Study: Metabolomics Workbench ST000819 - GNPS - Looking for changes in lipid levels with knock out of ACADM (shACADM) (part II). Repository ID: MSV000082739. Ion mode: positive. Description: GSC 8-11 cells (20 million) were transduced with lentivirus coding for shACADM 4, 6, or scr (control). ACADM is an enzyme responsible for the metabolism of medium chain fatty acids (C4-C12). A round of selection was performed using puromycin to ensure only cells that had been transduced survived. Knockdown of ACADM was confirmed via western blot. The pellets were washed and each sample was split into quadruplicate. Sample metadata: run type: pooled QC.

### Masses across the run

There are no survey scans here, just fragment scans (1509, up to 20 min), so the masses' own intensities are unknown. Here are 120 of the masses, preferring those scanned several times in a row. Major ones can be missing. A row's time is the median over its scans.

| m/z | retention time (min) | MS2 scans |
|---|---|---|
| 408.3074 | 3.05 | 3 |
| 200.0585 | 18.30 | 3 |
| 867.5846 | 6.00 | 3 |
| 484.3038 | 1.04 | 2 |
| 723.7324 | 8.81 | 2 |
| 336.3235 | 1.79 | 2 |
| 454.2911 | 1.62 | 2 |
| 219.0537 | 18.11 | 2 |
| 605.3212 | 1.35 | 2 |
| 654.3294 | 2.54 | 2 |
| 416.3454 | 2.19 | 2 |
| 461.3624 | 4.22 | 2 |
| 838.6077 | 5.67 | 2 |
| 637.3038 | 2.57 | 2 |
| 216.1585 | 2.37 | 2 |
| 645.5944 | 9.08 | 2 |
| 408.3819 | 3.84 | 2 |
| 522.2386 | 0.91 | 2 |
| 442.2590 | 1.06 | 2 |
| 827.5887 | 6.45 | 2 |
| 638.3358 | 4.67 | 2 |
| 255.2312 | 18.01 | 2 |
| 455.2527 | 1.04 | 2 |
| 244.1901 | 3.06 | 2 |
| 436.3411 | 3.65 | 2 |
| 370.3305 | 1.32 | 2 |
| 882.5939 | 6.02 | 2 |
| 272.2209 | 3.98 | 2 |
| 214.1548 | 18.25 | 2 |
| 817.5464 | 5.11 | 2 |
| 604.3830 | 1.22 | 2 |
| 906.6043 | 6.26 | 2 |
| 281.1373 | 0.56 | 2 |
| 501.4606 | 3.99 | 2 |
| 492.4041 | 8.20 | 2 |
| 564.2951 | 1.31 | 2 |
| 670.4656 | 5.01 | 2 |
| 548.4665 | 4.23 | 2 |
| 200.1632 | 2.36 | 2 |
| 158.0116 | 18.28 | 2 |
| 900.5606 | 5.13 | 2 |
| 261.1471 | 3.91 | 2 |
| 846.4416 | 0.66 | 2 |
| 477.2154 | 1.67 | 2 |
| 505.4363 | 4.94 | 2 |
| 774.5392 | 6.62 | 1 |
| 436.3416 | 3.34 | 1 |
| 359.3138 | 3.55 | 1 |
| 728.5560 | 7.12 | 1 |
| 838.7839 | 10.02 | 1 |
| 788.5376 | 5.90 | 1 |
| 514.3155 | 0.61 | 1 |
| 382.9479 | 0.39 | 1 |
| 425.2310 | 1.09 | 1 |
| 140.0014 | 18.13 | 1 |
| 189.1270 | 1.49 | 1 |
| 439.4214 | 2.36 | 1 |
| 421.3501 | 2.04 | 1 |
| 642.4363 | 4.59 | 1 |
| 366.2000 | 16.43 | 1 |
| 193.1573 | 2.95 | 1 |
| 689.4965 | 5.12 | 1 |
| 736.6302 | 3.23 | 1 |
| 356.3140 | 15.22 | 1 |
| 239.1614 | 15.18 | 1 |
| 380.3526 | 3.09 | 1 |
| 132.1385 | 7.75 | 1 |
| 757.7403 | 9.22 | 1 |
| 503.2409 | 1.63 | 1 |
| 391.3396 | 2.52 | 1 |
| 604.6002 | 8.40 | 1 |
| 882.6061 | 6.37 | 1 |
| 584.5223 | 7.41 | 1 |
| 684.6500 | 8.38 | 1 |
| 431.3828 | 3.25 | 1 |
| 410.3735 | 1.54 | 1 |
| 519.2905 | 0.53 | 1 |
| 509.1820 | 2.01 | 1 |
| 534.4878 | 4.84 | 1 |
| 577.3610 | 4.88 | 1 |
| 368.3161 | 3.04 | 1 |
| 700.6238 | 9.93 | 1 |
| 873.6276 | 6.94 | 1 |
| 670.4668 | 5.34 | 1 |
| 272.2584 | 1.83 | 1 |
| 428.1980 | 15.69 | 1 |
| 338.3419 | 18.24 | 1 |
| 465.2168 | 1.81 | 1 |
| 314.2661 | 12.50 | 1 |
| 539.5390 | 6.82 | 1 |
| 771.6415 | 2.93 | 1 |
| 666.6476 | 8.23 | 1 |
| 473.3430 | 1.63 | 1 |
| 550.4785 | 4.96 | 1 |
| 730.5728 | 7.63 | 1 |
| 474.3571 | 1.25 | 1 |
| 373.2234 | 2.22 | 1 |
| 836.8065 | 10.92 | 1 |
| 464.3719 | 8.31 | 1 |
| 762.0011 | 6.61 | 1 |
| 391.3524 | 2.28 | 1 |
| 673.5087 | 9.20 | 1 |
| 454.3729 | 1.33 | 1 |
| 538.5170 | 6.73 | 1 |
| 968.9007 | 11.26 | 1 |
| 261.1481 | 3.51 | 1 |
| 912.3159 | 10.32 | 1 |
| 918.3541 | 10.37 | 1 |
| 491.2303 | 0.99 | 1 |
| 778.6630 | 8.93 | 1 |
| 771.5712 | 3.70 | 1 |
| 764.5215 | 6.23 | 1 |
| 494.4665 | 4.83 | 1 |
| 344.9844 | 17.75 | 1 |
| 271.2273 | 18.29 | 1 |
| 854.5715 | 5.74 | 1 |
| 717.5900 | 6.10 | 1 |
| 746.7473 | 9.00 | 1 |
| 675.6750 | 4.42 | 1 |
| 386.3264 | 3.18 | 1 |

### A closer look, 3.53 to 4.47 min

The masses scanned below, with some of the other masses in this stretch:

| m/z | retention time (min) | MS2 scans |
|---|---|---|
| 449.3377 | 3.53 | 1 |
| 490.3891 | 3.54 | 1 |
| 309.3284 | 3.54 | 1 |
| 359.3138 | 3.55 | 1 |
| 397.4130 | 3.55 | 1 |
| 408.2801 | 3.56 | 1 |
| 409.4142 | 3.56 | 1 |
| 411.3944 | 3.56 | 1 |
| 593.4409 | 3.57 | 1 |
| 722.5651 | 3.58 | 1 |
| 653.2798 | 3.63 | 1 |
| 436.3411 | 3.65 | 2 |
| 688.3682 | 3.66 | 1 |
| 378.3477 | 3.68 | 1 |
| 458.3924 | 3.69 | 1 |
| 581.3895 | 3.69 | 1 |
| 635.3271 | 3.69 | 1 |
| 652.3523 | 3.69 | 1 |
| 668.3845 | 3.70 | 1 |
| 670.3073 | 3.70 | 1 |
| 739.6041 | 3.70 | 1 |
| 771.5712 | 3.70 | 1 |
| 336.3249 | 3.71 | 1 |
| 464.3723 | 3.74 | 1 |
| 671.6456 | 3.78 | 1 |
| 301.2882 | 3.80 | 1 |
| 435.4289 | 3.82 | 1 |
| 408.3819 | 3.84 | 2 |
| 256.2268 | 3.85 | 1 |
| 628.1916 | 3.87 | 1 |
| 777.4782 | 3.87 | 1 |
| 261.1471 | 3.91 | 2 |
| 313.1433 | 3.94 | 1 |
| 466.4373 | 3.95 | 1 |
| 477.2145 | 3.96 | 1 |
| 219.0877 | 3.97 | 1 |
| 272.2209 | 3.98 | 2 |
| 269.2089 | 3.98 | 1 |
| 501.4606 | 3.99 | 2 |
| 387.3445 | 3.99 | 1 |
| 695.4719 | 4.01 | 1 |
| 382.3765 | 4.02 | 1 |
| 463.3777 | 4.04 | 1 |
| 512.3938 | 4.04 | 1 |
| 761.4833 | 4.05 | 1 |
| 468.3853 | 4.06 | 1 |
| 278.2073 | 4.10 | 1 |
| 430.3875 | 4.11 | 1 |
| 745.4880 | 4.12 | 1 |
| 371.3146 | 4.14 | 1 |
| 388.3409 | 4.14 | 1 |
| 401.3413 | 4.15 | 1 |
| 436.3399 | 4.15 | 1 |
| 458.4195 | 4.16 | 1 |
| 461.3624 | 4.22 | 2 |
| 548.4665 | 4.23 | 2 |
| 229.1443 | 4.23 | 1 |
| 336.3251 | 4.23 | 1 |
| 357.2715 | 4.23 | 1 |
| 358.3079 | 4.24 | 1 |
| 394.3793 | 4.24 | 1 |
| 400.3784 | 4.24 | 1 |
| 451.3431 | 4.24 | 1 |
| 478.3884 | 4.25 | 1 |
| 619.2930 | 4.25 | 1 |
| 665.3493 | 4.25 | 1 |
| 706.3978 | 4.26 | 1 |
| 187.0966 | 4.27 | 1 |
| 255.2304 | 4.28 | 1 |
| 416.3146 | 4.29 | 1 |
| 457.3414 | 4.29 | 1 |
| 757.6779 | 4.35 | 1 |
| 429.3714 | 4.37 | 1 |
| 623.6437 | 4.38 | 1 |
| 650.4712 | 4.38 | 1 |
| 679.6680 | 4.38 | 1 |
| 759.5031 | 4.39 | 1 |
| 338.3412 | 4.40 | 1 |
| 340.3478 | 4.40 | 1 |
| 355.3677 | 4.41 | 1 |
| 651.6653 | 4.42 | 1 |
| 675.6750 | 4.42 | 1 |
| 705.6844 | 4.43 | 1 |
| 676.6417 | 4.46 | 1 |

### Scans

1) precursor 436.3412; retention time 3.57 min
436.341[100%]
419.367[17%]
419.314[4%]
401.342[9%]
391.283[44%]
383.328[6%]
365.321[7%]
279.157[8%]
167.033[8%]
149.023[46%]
Likely formula C26H42O4 ([M+NH4]+, ion C26H46NO4+). Estimated probability 0.90. Likely class: Benzene and substituted derivatives.
Assigned peaks:
- m/z 436.341 C26H46NO4+ (precursor)
- m/z 419.314 C26H43O4+
- m/z 391.283 C24H39O4+
- m/z 279.157 C16H23O4+
- m/z 167.033 C8H7O4+
- m/z 149.023 C8H5O3+

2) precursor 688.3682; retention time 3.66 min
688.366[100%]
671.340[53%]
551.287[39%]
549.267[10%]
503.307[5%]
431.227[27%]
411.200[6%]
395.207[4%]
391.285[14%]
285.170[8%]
Neutral losses: NH3 to 671.340. Formula candidates: C29H58N3O13S+ 0.09.

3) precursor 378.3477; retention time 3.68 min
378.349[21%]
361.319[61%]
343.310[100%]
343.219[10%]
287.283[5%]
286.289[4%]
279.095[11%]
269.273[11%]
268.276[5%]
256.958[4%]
Neutral losses: H2O + NH3 to 343.310. Formula candidates: C23H44N3O+ 0.95. If right, neutral C23H43N3O, [M+H]+. Under C23H44N3O+: fragments: 361.319 C23H41N2O+, 343.310 C23H39N2+.

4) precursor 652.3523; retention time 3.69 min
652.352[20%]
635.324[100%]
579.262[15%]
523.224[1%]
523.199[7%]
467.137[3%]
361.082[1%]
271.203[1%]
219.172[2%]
Best ion formula, uncertain: C34H56NO7P2+. Estimated probability 0.57.
Assigned peaks:
- m/z 652.352 C34H56NO7P2+ (precursor)
- m/z 635.324 C34H53O7P2+
- m/z 579.262 C30H45O7P2+
- m/z 523.199 C26H37O7P2+

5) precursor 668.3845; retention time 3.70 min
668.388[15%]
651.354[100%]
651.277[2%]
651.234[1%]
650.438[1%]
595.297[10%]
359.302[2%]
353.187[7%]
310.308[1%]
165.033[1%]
Neutral losses: NH3 to 651.354. Formula candidates: C31H58NO14+ 0.48.

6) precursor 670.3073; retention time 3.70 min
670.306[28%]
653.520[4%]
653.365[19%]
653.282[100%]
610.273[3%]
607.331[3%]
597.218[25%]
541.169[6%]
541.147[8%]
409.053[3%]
Neutral losses: NH3 to 653.282.

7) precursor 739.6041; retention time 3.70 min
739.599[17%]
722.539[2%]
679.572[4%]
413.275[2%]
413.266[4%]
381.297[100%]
Best ion formula, uncertain: C42H84NaO8+. A better scan would help confirm this. Estimated probability 0.79.

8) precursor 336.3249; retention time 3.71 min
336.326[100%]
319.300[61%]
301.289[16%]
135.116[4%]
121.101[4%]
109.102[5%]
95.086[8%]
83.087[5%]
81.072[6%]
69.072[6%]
Ion formula C22H42NO+; adduct and structure open. Estimated probability 1.00.
Assigned peaks:
- m/z 336.326 C22H42NO+ (precursor)
- m/z 319.300 C22H39O+
- m/z 301.289 C22H37+
- m/z 135.116 C10H15+
- m/z 121.101 C9H13+
- m/z 109.102 C8H13+
- m/z 95.086 C7H11+

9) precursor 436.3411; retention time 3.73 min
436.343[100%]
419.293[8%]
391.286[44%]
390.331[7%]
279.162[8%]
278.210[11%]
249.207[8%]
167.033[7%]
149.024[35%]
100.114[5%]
Ion formula C26H46NO4+; adduct and structure open. A better scan would help confirm this. Estimated probability 0.98.
Assigned peaks:
- m/z 436.343 C26H46NO4+ (precursor)
- m/z 391.286 C24H39O4+
- m/z 278.210 C17H28NO2+
- m/z 249.207 C13H29O4+
- m/z 167.033 C8H7O4+
- m/z 149.024 C8H5O3+

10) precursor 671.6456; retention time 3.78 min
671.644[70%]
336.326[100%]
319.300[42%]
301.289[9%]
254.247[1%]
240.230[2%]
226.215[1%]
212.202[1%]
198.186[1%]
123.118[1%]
Ion formula C44H83N2O2+; adduct and structure open. Estimated probability 0.98.
Assigned peaks:
- m/z 671.644 C44H83N2O2+ (precursor)
- m/z 336.326 C22H42NO+
- m/z 319.300 C22H39O+
- m/z 301.289 C22H37+

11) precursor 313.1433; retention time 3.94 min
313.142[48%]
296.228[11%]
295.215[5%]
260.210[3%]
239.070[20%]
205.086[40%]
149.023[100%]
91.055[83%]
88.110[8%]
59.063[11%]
[M+H]+ of C19H20O4; probably Benzyl butyl phthalate, CCCCOC(=O)c1ccccc1C(=O)OCc1ccccc1 or a near isomer. Estimated probability 0.79. Likely class: Benzene and substituted derivatives.
Candidates for C19H20O4 [M+H]+, with the chance of each:
- Benzyl butyl phthalate, CCCCOC(=O)c1ccccc1C(=O)OCc1ccccc1 (44%)
- something else (56%)
Assigned peaks:
- m/z 313.142 C19H21O4+ (precursor)
- m/z 239.070 C15H11O3+
- m/z 205.086 C12H13O3+
- m/z 149.023 C8H5O3+
- m/z 91.055 C7H7+

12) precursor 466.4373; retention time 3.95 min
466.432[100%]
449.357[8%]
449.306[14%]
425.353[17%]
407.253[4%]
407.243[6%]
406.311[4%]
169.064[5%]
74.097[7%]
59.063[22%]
Low-mass fragments fit 74.097 C4H12N+.

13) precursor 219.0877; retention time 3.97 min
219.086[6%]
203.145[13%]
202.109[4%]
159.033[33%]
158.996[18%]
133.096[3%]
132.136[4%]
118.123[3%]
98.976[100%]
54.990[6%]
Likely metal adduct ion. Estimated probability 0.71.

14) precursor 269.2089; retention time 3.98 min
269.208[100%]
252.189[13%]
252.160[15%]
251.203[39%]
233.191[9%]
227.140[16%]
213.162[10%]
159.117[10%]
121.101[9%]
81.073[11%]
Low-mass fragments fit 121.101 C9H13+.

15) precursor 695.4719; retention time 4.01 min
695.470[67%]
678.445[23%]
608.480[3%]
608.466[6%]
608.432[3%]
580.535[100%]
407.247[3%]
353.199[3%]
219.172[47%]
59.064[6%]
Best ion formula, uncertain: C40H63N4O6+.

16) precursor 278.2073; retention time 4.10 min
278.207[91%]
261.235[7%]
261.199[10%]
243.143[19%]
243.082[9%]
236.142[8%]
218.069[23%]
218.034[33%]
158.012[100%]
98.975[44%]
Best ion formula, uncertain: C15H29NNaO2+. This ion alone may not settle the call. Some main peaks are unassigned, so the spectrum may be mixed.

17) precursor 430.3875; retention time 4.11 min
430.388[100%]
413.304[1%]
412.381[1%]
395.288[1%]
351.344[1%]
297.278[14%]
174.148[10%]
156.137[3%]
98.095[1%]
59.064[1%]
Likely formula C25H51NO4 ([M+H]+, ion C25H52NO4+). Estimated probability 0.97.
Candidates for C25H51NO4 [M+H]+, with the chance of each:
- CCCCCCCCCCCCCCCC(=O)OC(C)CN(CC(C)O)CC(C)O (in silico) (17%)
- something else (83%)
Assigned peaks:
- m/z 430.388 C25H52NO4+ (precursor)
- m/z 412.381 C25H50NO3+
- m/z 297.278 C19H37O2+
- m/z 174.148 C9H20NO2+
- m/z 156.137 C9H18NO+

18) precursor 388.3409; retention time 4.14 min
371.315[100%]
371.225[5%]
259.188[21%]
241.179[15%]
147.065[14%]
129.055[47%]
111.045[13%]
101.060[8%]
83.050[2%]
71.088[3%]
Ion formula C22H46NO4+; adduct and structure open. Estimated probability 1.00. Likely class: Fatty Acyls.
Assigned peaks:
- m/z 371.315 C22H43O4+
- m/z 259.188 C14H27O4+
- m/z 147.065 C6H11O4+
- m/z 129.055 C6H9O3+
- m/z 111.045 C6H7O2+
- m/z 101.060 C5H9O2+

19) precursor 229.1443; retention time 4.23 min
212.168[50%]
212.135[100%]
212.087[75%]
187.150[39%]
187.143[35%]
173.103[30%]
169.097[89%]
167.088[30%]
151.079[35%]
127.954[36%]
Unknown.

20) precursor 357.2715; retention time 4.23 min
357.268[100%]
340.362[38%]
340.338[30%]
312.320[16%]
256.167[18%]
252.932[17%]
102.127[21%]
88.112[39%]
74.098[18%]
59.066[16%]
Low-mass fragments fit 102.127 C6H16N+, 88.112 C5H14N+.

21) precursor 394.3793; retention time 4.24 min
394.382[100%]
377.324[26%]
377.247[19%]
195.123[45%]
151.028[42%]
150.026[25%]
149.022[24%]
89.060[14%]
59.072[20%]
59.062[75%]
Low-mass fragments fit 89.060 C4H9O2+. Often a marker: 89.060 (polyethylene glycol unit); isomers are possible.

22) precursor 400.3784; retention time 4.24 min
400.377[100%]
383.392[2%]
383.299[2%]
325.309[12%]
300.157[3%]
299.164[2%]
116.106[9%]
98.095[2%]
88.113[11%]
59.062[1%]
Likely formula C24H49NO3 ([M+H]+, ion C24H50NO3+). Estimated probability 0.91.
Candidates for C24H49NO3 [M+H]+, with the chance of each:
- N,N-bis(3-hydroxypropyl)octadecanamide, CCCCCCCCCCCCCCCCCC(=O)N(CCCO)CCCO (10%)
- N,N-bis(2-hydroxypropyl)octadecanamide, CCCCCCCCCCCCCCCCCC(=O)N(CC(C)O)CC(C)O (4%)
- something else (86%)
Assigned peaks:
- m/z 400.377 C24H50NO3+ (precursor)
- m/z 325.309 C21H41O2+
- m/z 116.106 C6H14NO+
- m/z 98.095 C6H12N+
- m/z 88.113 C5H14N+

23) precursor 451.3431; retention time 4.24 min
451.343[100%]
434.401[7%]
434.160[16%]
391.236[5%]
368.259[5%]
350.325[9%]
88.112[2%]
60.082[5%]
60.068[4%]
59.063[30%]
Low-mass fragments fit 88.112 C5H14N+, 60.082 C3H10N+.

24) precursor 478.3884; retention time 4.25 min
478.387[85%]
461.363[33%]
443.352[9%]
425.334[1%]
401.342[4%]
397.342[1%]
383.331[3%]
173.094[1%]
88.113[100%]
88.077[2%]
Best ion formula, uncertain: C29H52NO4+. Estimated probability 0.73.
Assigned peaks:
- m/z 478.387 C29H52NO4+ (precursor)
- m/z 461.363 C29H49O4+
- m/z 443.352 C29H47O3+
- m/z 401.342 C27H45O2+
- m/z 88.113 C5H14N+

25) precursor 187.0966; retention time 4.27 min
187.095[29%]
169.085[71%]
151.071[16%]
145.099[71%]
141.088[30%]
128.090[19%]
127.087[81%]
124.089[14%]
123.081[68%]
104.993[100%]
Best ion formula, uncertain: C9H15O4+. This spectrum alone may not be enough to confirm it.

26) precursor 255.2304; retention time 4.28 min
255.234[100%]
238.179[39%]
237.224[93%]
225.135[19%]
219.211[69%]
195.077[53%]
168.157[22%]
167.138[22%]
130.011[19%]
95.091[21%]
Ion formula C16H31O2+; adduct and structure open. A better scan would help confirm this.

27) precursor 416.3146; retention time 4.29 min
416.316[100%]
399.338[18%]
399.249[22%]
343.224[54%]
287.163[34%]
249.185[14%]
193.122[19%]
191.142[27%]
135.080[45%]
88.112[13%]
Ion formula C26H42NO3+; adduct and structure open. Estimated probability 0.93.
Assigned peaks:
- m/z 416.316 C26H42NO3+ (precursor)
- m/z 343.224 C22H31O3+
- m/z 287.163 C18H23O3+
- m/z 249.185 C16H25O2+
- m/z 193.122 C12H17O2+
- m/z 191.142 C13H19O+
- m/z 135.080 C9H11O+

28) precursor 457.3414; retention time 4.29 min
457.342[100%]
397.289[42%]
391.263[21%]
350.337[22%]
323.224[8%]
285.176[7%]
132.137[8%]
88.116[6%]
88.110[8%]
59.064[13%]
Ion formula C28H45N2O3+; adduct and structure open. This ion alone may not settle the call.

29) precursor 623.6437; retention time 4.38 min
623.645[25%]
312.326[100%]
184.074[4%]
Ion formula C40H83N2O2+; adduct and structure open. Estimated probability 0.95.
Assigned peaks:
- m/z 623.645 C40H83N2O2+ (precursor)
- m/z 312.326 C20H42NO+

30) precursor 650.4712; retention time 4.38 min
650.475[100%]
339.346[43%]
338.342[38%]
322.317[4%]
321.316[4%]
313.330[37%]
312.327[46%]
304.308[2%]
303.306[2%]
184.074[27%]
Fragments are those of a phosphatidylcholine. Mass fits PC 26:0, C34H68NO8P, as [M+H]+. Sum composition; the individual chains are not resolved.
Assigned peaks:
- m/z 650.475 C34H69NO8P+ (precursor)
- m/z 338.342 C22H44NO+
- m/z 321.316 C22H41O+
- m/z 312.327 C20H42NO+
- m/z 303.306 C22H39+
- m/z 184.074 C5H15NO4P+

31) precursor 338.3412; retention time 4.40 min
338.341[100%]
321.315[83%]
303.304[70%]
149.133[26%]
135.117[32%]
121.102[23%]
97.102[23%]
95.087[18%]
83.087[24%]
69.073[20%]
Ion formula C22H44NO+; adduct and structure open. Estimated probability 1.00.
Assigned peaks:
- m/z 338.341 C22H44NO+ (precursor)
- m/z 321.315 C22H41O+
- m/z 303.304 C22H39+
- m/z 149.133 C11H17+
- m/z 135.117 C10H15+
- m/z 121.102 C9H13+
- m/z 97.102 C7H13+

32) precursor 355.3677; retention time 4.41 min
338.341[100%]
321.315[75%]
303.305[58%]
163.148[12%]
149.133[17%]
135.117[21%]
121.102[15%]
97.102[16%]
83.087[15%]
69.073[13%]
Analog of FA 22:1 amide; mass difference +17.0265, +H3N. (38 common, 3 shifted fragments) Ion formula C22H47N2O+. Reads as ammonia added, most simply the ammonium adduct of the same compound. The scaffold is a hypothesis.
Assigned peaks:
- m/z 338.341 C22H44NO+
- m/z 163.148 C12H19+
- m/z 149.133 C11H17+
- m/z 135.117 C10H15+
- m/z 121.102 C9H13+
- m/z 97.102 C7H13+

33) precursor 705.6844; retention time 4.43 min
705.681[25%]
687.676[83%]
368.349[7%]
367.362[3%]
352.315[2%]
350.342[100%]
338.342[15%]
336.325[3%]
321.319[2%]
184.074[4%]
Formula C45H88N2O3 ([M+H]+), rings plus double bonds: 3. No structure assigned.
Assigned peaks:
- m/z 705.681 C45H89N2O3+ (precursor)
- m/z 687.676 C45H87N2O2+
- m/z 368.349 C23H46NO2+
- m/z 350.342 C23H44NO+
- m/z 338.342 C22H44NO+

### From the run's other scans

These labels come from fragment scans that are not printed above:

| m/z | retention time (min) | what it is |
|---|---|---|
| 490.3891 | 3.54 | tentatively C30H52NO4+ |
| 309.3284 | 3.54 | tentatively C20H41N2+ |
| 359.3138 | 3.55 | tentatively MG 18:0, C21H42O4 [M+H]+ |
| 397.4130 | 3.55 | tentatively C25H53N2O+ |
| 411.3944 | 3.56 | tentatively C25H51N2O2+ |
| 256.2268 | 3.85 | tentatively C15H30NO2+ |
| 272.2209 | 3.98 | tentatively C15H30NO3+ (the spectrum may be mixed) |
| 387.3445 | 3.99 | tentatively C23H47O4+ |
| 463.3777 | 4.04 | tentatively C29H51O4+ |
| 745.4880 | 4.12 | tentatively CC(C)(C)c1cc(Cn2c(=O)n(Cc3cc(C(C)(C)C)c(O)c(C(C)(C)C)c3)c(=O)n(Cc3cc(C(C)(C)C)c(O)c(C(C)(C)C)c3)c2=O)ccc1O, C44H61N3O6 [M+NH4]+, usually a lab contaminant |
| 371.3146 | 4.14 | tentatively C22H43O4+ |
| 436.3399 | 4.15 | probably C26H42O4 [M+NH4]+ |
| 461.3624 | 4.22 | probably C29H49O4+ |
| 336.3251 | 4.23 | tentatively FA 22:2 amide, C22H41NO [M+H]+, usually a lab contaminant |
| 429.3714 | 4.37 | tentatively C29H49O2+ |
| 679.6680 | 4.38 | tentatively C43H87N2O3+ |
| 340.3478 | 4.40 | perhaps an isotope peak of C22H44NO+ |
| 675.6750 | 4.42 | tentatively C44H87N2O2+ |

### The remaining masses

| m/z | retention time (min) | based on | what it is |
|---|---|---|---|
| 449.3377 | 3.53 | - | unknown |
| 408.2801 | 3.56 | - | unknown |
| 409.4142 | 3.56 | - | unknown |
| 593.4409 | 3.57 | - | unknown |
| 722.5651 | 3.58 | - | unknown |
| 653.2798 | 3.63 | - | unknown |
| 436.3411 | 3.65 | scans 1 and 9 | probably C26H42O4 [M+NH4]+ |
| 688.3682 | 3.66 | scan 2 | unknown |
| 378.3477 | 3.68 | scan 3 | unknown |
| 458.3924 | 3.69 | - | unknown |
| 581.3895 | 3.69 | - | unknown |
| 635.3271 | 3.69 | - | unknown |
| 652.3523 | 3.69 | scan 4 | tentatively C34H56NO7P2+ |
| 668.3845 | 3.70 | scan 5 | unknown |
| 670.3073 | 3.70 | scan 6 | unknown |
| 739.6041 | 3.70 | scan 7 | tentatively C42H84NaO8+ |
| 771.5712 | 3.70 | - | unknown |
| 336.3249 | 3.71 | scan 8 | C22H42NO+ |
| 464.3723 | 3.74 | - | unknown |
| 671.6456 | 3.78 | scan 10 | C44H83N2O2+ |
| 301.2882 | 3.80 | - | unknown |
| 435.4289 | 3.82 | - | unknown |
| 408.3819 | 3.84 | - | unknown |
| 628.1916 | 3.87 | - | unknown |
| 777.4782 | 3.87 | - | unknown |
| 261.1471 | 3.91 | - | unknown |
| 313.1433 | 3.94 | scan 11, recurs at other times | likely Benzyl butyl phthalate or an isomer, C19H20O4 [M+H]+, usually a lab contaminant (perhaps background, or a peak's tail) |
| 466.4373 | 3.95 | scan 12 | unknown |
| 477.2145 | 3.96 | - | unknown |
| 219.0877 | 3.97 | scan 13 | probably a metal adduct ion |
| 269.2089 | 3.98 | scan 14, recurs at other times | unknown (perhaps background, or a peak's tail) |
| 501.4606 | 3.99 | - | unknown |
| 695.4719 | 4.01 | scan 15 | tentatively C40H63N4O6+ |
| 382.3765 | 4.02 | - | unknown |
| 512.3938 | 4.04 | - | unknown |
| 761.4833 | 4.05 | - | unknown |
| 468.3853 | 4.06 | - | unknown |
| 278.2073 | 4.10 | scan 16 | tentatively C15H29NNaO2+ (the spectrum may be mixed) |
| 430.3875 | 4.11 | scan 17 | probably C25H51NO4 [M+H]+ |
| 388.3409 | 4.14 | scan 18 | C22H46NO4+ |
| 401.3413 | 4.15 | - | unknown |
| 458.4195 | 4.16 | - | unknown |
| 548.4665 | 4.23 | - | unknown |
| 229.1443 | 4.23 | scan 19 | unknown |
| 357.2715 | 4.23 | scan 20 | unknown |
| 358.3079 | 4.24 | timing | probably [M+Na]+ of the molecule that gives 336.3251 (tentatively FA 22:2 amide), usually a lab contaminant |
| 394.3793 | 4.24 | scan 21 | unknown |
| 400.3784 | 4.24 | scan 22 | probably C24H49NO3 [M+H]+ |
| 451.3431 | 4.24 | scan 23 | unknown |
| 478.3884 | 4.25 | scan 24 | tentatively C29H52NO4+ |
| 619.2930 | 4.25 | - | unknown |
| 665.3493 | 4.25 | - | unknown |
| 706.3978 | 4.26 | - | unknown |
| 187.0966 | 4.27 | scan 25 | tentatively C9H15O4+ |
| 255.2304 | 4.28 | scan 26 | probably C16H31O2+ |
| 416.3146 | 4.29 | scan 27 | C26H42NO3+ |
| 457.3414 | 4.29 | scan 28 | probably C28H45N2O3+ |
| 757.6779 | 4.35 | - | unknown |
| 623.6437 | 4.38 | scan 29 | C40H83N2O2+ |
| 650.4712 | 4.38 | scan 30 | PC 26:0, C34H68NO8P [M+H]+ |
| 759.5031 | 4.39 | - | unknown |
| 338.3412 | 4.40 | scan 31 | C22H44NO+ |
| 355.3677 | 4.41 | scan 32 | C22H47N2O+ |
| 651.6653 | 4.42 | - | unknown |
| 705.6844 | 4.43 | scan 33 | probably C45H88N2O3 [M+H]+ |
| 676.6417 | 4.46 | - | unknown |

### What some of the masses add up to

- At 4.23 min, 2 masses probably come from one molecule, tentatively FA 22:2 amide (C22H41NO), usually a lab contaminant: 336.3251 [M+H]+ and 358.3079 [M+Na]+.